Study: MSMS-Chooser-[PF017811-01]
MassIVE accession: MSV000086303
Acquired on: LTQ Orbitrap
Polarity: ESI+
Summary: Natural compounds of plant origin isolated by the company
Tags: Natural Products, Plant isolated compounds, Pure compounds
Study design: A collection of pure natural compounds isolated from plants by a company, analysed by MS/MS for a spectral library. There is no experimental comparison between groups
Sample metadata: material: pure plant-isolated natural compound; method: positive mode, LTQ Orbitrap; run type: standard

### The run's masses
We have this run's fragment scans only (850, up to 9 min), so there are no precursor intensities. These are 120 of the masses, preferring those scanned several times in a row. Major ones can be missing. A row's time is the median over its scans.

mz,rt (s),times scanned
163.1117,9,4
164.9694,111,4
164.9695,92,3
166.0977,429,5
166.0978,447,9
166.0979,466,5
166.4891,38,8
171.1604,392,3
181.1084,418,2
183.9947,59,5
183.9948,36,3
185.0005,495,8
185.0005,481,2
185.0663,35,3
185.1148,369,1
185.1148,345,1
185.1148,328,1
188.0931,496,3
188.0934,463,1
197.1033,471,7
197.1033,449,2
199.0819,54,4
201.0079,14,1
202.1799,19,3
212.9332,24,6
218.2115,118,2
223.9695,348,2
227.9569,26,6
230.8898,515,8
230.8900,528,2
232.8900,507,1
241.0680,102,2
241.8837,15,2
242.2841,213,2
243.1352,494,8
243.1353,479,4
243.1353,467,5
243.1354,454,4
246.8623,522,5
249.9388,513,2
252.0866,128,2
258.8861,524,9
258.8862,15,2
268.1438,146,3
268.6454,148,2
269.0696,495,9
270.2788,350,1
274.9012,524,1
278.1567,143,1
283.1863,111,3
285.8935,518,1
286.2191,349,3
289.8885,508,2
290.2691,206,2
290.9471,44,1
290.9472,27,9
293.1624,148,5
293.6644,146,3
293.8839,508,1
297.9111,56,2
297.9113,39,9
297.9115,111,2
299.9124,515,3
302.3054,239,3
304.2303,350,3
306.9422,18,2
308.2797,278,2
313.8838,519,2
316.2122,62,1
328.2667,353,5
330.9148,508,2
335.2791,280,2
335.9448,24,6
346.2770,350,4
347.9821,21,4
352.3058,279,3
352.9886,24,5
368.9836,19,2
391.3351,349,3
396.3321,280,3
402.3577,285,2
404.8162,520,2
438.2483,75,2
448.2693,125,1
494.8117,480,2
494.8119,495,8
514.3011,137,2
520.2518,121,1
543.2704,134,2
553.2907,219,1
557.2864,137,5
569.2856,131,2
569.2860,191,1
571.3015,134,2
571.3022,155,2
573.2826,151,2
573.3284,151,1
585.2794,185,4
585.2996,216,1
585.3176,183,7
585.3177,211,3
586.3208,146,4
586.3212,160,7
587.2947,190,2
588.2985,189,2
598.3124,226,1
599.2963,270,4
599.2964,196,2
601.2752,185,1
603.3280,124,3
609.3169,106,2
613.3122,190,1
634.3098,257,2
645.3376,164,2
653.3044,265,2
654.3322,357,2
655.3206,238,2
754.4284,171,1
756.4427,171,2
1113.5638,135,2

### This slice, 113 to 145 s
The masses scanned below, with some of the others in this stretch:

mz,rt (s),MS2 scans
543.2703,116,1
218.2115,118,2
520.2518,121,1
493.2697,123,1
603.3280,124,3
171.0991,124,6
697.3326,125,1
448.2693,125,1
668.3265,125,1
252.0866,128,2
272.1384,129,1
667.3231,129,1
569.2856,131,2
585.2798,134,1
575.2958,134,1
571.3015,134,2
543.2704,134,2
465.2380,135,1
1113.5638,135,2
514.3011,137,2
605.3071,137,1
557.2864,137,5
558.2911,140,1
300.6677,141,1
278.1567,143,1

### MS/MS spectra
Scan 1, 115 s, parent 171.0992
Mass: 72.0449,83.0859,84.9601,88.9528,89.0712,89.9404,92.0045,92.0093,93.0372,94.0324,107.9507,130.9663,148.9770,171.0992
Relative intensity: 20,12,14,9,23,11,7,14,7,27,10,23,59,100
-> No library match. No formula scored well.

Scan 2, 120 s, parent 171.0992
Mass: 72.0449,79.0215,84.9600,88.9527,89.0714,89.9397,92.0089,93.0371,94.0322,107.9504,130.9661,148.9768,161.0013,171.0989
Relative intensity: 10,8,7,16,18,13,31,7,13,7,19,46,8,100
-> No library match. No formula scored well.

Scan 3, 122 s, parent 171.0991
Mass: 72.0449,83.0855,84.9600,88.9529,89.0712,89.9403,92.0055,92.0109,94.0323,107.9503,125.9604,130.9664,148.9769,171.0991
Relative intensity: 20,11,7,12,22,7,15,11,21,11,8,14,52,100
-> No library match. No formula scored well.

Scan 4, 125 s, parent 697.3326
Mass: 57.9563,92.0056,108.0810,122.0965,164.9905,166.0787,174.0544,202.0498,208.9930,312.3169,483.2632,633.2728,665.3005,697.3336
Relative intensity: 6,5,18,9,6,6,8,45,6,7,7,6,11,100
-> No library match. No formula scored well. Low-mass fragments fit 122.0965 C8H12N+, 108.0810 C7H10N+.

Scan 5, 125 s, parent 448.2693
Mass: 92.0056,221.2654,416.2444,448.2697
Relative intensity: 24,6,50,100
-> Tentative composition C25H38NO6+.
Peak formulas, by exact mass: 416.2444: C24H34NO5+ loss of CH4O | 448.2697: C25H38NO6+ (precursor)

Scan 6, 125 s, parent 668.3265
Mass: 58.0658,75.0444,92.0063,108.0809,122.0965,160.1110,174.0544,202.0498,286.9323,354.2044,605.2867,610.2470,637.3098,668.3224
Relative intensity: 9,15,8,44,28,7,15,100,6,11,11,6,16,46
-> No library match. Candidate ion formulas, none certain: C26H55NO16P+ 0.10. Low-mass fragments fit 122.0965 C8H12N+, 108.0809 C7H10N+, 75.0444 C3H7O2+, 58.0658 C3H8N+.

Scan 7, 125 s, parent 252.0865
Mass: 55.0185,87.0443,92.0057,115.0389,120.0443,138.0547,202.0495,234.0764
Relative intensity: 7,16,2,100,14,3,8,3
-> Ion C12H14NO5+, likely [M+H]+ of C12H13NO5; structure open.
Peak formulas, by exact mass: 55.0185: C3H3O+ | 87.0443: C4H7O2+ | 115.0389: C5H7O3+ | 120.0443: C7H6NO+ | 202.0495: C11H8NO3+
Chance of each structure for C12H13NO5 [M+H]+: 20% 2-[(4-methoxy-4-oxobutanoyl)amino]benzoic acid, COC(=O)CCC(=O)Nc1ccccc1C(=O)O (in silico) | 80% not listed

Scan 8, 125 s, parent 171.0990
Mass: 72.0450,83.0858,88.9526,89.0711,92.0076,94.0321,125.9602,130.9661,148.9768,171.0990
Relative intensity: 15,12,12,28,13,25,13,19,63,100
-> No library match. No formula scored well.

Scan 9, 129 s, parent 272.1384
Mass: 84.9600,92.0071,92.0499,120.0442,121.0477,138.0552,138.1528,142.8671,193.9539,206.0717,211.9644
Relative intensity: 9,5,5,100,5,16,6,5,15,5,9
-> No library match. Candidate ion formulas, none certain: C15H18N3O2+ 0.11. Low-mass fragments fit 138.0552 C7H8NO2+.

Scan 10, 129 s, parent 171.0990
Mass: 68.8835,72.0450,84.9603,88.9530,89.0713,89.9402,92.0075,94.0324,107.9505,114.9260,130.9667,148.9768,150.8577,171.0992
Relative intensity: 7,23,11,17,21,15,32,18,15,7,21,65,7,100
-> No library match. No formula scored well.

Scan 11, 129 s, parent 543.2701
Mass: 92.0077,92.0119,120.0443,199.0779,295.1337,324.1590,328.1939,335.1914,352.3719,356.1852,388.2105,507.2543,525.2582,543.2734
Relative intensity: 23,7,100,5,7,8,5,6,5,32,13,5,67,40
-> Tentative composition C29H39N2O8+.
Peak formulas, by exact mass: 120.0443: C7H6NO+ | 295.1337: C19H19O3+ | 324.1590: C20H22NO3+ | 356.1852: C21H26NO4+ | 388.2105: C22H30NO5+ | 525.2582: C29H37N2O7+ loss of H2O | 543.2734: C29H39N2O8+ (precursor)

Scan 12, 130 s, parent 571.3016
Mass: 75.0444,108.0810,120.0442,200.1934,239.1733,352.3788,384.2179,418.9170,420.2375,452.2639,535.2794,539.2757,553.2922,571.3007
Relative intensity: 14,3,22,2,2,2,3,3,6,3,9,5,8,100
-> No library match. Candidate ion formulas, none certain: C31H43N2O8+ 0.73; C26H48N2NaO8S+ 0.24. If right, neutral C31H42N2O8, [M+H]+. Assuming C31H43N2O8+: fragments: 553.2922 C31H41N2O7+, 539.2757 C30H39N2O7+, 535.2794 C31H39N2O6+, 452.2639 C24H38NO7+, 420.2375 C23H34NO6+, 384.2179 C23H30NO4+, 120.0442 C7H6NO+, 108.0810 C7H10N+, 75.0444 C3H7O2+. Neutral losses: H2O to 553.2922, CH4O to 539.2757, 2 H2O to 535.2794.

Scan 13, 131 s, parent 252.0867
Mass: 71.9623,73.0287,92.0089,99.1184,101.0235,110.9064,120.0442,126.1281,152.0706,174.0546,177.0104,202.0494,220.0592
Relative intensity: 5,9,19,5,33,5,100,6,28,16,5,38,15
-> [M+H]+ of C12H13NO5, probably COC(=O)c1ccccc1NC(=O)CCC(=O)O. Likely class: Benzene and substituted derivatives.
Peak formulas, by exact mass: 73.0287: C3H5O2+ | 101.0235: C4H5O3+ | 120.0442: C7H6NO+ | 152.0706: C8H10NO2+ | 174.0546: C10H8NO2+ loss of C2H6O3 | 202.0494: C11H8NO3+ | 220.0592: C11H10NO4+ loss of CH4O
Chance of each structure for C12H13NO5 [M+H]+: 82% COC(=O)c1ccccc1NC(=O)CCC(=O)O | 18% not listed

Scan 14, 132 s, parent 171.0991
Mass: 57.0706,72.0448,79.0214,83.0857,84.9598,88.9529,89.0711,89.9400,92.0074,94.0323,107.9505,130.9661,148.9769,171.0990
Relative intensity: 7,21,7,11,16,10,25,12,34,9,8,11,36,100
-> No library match. No formula scored well. Low-mass fragments fit 57.0706 C4H9+.

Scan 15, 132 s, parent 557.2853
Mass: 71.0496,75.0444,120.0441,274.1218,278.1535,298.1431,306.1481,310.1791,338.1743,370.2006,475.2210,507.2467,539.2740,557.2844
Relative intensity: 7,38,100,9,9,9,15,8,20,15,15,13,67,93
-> [M+H]+ of C30H40N2O8; a weak lead is COC1CC2(O)C3C(OC)C1CC3C13C(OC)CCC4(COC(=O)c5ccccc5N)C=NC1C2(O)C(OC)C43 or something close to it.
Peak formulas, by exact mass: 71.0496: C4H7O+ | 75.0444: C3H7O2+ | 120.0441: C7H6NO+ | 274.1218: C19H16NO+ | 278.1535: C19H20NO+ | 298.1431: C18H20NO3+ | 306.1481: C20H20NO2+ | 310.1791: C20H24NO2+ | 338.1743: C21H24NO3+ | 370.2006: C22H28NO4+ | 475.2210: C28H31N2O5+ | 507.2467: C29H35N2O6+ | 539.2740: C30H39N2O7+ loss of H2O | 557.2844: C30H41N2O8+ (precursor)
Chance of each structure for C30H40N2O8 [M+H]+: 16% COC1CC2(O)C3C(OC)C1CC3C13C(OC)CCC4(COC(=O)c5ccccc5N)C=NC1C2(O)C(OC)C43 | 84% not listed

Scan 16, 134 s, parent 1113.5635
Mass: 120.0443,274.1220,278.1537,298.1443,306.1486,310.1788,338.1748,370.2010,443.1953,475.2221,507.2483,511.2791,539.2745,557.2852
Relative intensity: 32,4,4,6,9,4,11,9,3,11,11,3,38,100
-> Comes out with scan 15, and together they fit one molecule, C30H40N2O8, as [M+H]+ there and [2M+H]+ here. That would make the ion C60H81N4O16+.

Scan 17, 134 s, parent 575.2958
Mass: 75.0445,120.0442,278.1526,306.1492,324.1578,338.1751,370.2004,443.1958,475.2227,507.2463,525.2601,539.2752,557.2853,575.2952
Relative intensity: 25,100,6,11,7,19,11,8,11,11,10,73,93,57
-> Tentative composition C30H43N2O9+.
Peak formulas, by exact mass: 75.0445: C3H7O2+ | 120.0442: C7H6NO+ | 278.1526: C19H20NO+ | 306.1492: C20H20NO2+ | 324.1578: C20H22NO3+ | 338.1751: C21H24NO3+ | 370.2004: C22H28NO4+ | 443.1958: C27H27N2O4+ | 475.2227: C28H31N2O5+ | 525.2601: C29H37N2O7+ | 539.2752: C30H39N2O7+ loss of 2 H2O | 557.2853: C30H41N2O8+ loss of H2O | 575.2952: C30H43N2O9+ (precursor)

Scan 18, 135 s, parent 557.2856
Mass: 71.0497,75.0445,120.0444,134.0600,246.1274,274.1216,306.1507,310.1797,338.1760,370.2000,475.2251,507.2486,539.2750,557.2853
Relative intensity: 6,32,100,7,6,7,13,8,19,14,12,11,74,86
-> [M+H]+ of C30H40N2O8; a weak lead is COC1CC2(O)C3C(OC)C1CC3C13C(OC)CCC4(COC(=O)c5ccccc5N)C=NC1C2(O)C(OC)C43 or something close to it.
Peak formulas, by exact mass: 71.0497: C4H7O+ | 75.0445: C3H7O2+ | 120.0444: C7H6NO+ | 134.0600: C8H8NO+ | 246.1274: C18H16N+ | 274.1216: C19H16NO+ | 310.1797: C20H24NO2+ | 338.1760: C21H24NO3+ | 370.2000: C22H28NO4+ | 507.2486: C29H35N2O6+ | 539.2750: C30H39N2O7+ loss of H2O | 557.2853: C30H41N2O8+ (precursor)
Chance of each structure for C30H40N2O8 [M+H]+: 16% COC1CC2(O)C3C(OC)C1CC3C13C(OC)CCC4(COC(=O)c5ccccc5N)C=NC1C2(O)C(OC)C43 | 84% not listed

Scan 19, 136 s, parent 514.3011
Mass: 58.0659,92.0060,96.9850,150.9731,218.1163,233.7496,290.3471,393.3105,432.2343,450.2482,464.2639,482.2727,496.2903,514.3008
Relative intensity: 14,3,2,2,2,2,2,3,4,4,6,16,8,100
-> Composition C26H44NO9+; not identified further. Likely class: Prenol lipids.
Peak formulas, by exact mass: 58.0659: C3H8N+ | 432.2343: C21H36O9+• | 450.2482: C24H36NO7+ | 464.2639: C25H38NO7+ | 482.2727: C25H40NO8+ loss of CH4O | 496.2903: C26H42NO8+ loss of H2O | 514.3008: C26H44NO9+ (precursor)
Chance of each structure for C26H43NO9 [M+H]+: 10% CCN1CC2(COC)C(O)CC(OC)C34C5CC6(O)OC(OC)C5C(O)(CC6OC)C(C(OC)C23)C14 | 4% CCN1CC2(COC)C(O)CC(OC)C34C2C(OC)C(O)(C13)C1(O)CC(OC)C2CC4(O)C1C2OC (in silico) | 3% CCN1CC2(COC)C(O)CC(OC)C34C5CC6(O)C(O)C5C(OC)(C(O)C6OC)C(C(OC)C23)C14 (in silico) | 3% CCN1CC2(COC)C(O)CC(OC)C34C1C(C(OC)C23)C1(O)CC(OC)C2(O)CC4(O)C1C2OC (in silico) | 80% not listed

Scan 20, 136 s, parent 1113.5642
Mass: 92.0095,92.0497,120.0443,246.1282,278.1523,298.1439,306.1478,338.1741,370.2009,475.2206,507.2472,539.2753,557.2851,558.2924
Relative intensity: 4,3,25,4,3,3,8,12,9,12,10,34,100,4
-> Elutes with scan 15, and together they fit one molecule, C30H40N2O8, as [M+H]+ there and [2M+H]+ here. That would make the ion C60H81N4O16+.

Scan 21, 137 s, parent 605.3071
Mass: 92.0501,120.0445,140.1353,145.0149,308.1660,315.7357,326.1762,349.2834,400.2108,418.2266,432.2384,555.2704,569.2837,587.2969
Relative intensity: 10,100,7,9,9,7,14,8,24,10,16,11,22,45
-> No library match. Candidate ion formulas, none certain: C31H45N2O10+ 0.45. Neutral losses: H2O to 587.2969, 2 H2O to 569.2837. Low-mass fragments fit 92.0501 C6H6N+.

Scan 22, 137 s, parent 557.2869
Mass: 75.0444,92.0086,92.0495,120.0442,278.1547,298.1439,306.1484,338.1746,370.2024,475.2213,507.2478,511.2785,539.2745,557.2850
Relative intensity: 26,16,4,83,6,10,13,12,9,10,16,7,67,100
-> [M+H]+ of C30H40N2O8; a weak lead is COC1CC2(O)C3C(OC)C1CC3C13C(OC)CCC4(COC(=O)c5ccccc5N)C=NC1C2(O)C(OC)C43 or something close to it.
Peak formulas, by exact mass: 75.0444: C3H7O2+ | 92.0495: C6H6N+ | 120.0442: C7H6NO+ | 278.1547: C19H20NO+ | 298.1439: C18H20NO3+ | 306.1484: C20H20NO2+ | 338.1746: C21H24NO3+ | 370.2024: C22H28NO4+ | 475.2213: C28H31N2O5+ | 507.2478: C29H35N2O6+ | 511.2785: C29H39N2O6+ loss of CH2O2 | 539.2745: C30H39N2O7+ loss of H2O | 557.2850: C30H41N2O8+ (precursor)
Chance of each structure for C30H40N2O8 [M+H]+: 16% COC1CC2(O)C3C(OC)C1CC3C13C(OC)CCC4(COC(=O)c5ccccc5N)C=NC1C2(O)C(OC)C43 | 84% not listed

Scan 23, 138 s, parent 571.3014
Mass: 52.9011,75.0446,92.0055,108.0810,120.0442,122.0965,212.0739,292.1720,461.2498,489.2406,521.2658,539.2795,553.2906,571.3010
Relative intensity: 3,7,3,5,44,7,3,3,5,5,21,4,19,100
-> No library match. No formula scored well. Neutral losses: H2O to 553.2906. Low-mass fragments fit 122.0965 C8H12N+, 108.0810 C7H10N+, 75.0446 C3H7O2+.

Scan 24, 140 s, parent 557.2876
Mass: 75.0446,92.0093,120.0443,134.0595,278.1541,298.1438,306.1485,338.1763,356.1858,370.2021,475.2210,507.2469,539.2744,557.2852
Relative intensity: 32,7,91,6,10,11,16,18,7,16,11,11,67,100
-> [M+H]+ of C30H40N2O8; a weak lead is COC1CC2(O)C3C(OC)C1CC3C13C(OC)CCC4(COC(=O)c5ccccc5N)C=NC1C2(O)C(OC)C43 or something close to it.
Peak formulas, by exact mass: 75.0446: C3H7O2+ | 120.0443: C7H6NO+ | 134.0595: C8H8NO+ | 278.1541: C19H20NO+ | 298.1438: C18H20NO3+ | 306.1485: C20H20NO2+ | 338.1763: C21H24NO3+ | 356.1858: C21H26NO4+ | 370.2021: C22H28NO4+ | 475.2210: C28H31N2O5+ | 507.2469: C29H35N2O6+ | 539.2744: C30H39N2O7+ loss of H2O | 557.2852: C30H41N2O8+ (precursor)
Chance of each structure for C30H40N2O8 [M+H]+: 16% COC1CC2(O)C3C(OC)C1CC3C13C(OC)CCC4(COC(=O)c5ccccc5N)C=NC1C2(O)C(OC)C43 | 84% not listed

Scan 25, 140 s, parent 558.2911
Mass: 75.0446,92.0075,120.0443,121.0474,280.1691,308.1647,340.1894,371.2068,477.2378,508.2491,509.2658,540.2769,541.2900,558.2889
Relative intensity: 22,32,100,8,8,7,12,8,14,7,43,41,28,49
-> Tentative composition C30H41N2O8+. What was isolated is the M+1 isotope of that ion.

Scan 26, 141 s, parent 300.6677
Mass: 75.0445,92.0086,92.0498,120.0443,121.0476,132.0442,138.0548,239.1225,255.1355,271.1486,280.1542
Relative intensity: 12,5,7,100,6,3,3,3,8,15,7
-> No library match. No formula scored well. Low-mass fragments fit 92.0498 C6H6N+, 75.0445 C3H7O2+.

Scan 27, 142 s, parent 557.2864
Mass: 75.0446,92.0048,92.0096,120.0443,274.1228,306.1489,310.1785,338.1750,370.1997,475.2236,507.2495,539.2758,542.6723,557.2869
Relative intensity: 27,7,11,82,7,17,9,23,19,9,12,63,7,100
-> Ion C30H41N2O8+, likely [M+H]+ of C30H40N2O8; structure open.
Peak formulas, by exact mass: 75.0446: C3H7O2+ | 120.0443: C7H6NO+ | 274.1228: C19H16NO+ | 306.1489: C20H20NO2+ | 310.1785: C20H24NO2+ | 338.1750: C21H24NO3+ | 370.1997: C22H28NO4+ | 475.2236: C28H31N2O5+ | 507.2495: C29H35N2O6+ | 539.2758: C30H39N2O7+ loss of H2O | 557.2869: C30H41N2O8+ (precursor)
Chance of each structure for C30H40N2O8 [M+H]+: 16% COC1CC2(O)C3C(OC)C1CC3C13C(OC)CCC4(COC(=O)c5ccccc5N)C=NC1C2(O)C(OC)C43 | 84% not listed

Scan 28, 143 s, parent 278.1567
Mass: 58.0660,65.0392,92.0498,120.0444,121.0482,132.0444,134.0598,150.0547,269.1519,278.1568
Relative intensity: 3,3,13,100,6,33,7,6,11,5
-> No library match. Candidate ion formulas, none certain: C16H24NOS+ 0.27. Low-mass fragments fit 92.0498 C6H6N+.

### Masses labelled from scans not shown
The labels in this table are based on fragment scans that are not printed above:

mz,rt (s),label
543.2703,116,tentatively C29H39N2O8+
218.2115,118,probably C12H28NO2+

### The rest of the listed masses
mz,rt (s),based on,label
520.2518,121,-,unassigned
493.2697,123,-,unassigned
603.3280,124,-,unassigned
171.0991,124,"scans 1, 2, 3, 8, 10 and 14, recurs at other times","unassigned (perhaps background, or a peak's tail)"
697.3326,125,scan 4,unassigned
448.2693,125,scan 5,tentatively C25H38NO6+
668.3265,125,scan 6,unassigned
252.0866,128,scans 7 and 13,"likely COC(=O)c1ccccc1NC(=O)CCC(=O)O, C12H13NO5 [M+H]+"
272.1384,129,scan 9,unassigned
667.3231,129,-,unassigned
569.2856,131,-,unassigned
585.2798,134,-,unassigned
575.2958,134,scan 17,tentatively C30H43N2O9+
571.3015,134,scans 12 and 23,unassigned
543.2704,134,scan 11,tentatively C29H39N2O8+
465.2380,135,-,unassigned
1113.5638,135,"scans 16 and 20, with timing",probably [2M+H]+ of the molecule that gives 557.2864 (C30H40N2O8)
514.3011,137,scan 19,C26H44NO9+
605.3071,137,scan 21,unassigned
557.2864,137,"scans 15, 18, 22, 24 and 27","tentatively COC1CC2(O)C3C(OC)C1CC3C13C(OC)CCC4(COC(=O)c5ccccc5N)C=NC1C2(O)C(OC)C43 or an isomer, C30H40N2O8 [M+H]+"
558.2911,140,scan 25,perhaps an isotope peak of C30H41N2O8+
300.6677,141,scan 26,unassigned
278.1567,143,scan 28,unassigned

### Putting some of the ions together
- At 137 s, 2 masses probably come from one molecule, tentatively COC1CC2(O)C3C(OC)C1CC3C13C(OC)CCC4(COC(=O)c5ccccc5N)C=NC1C2(O)C(OC)C43 or an isomer (C30H40N2O8): 557.2864 [M+H]+ and 1113.5638 [2M+H]+.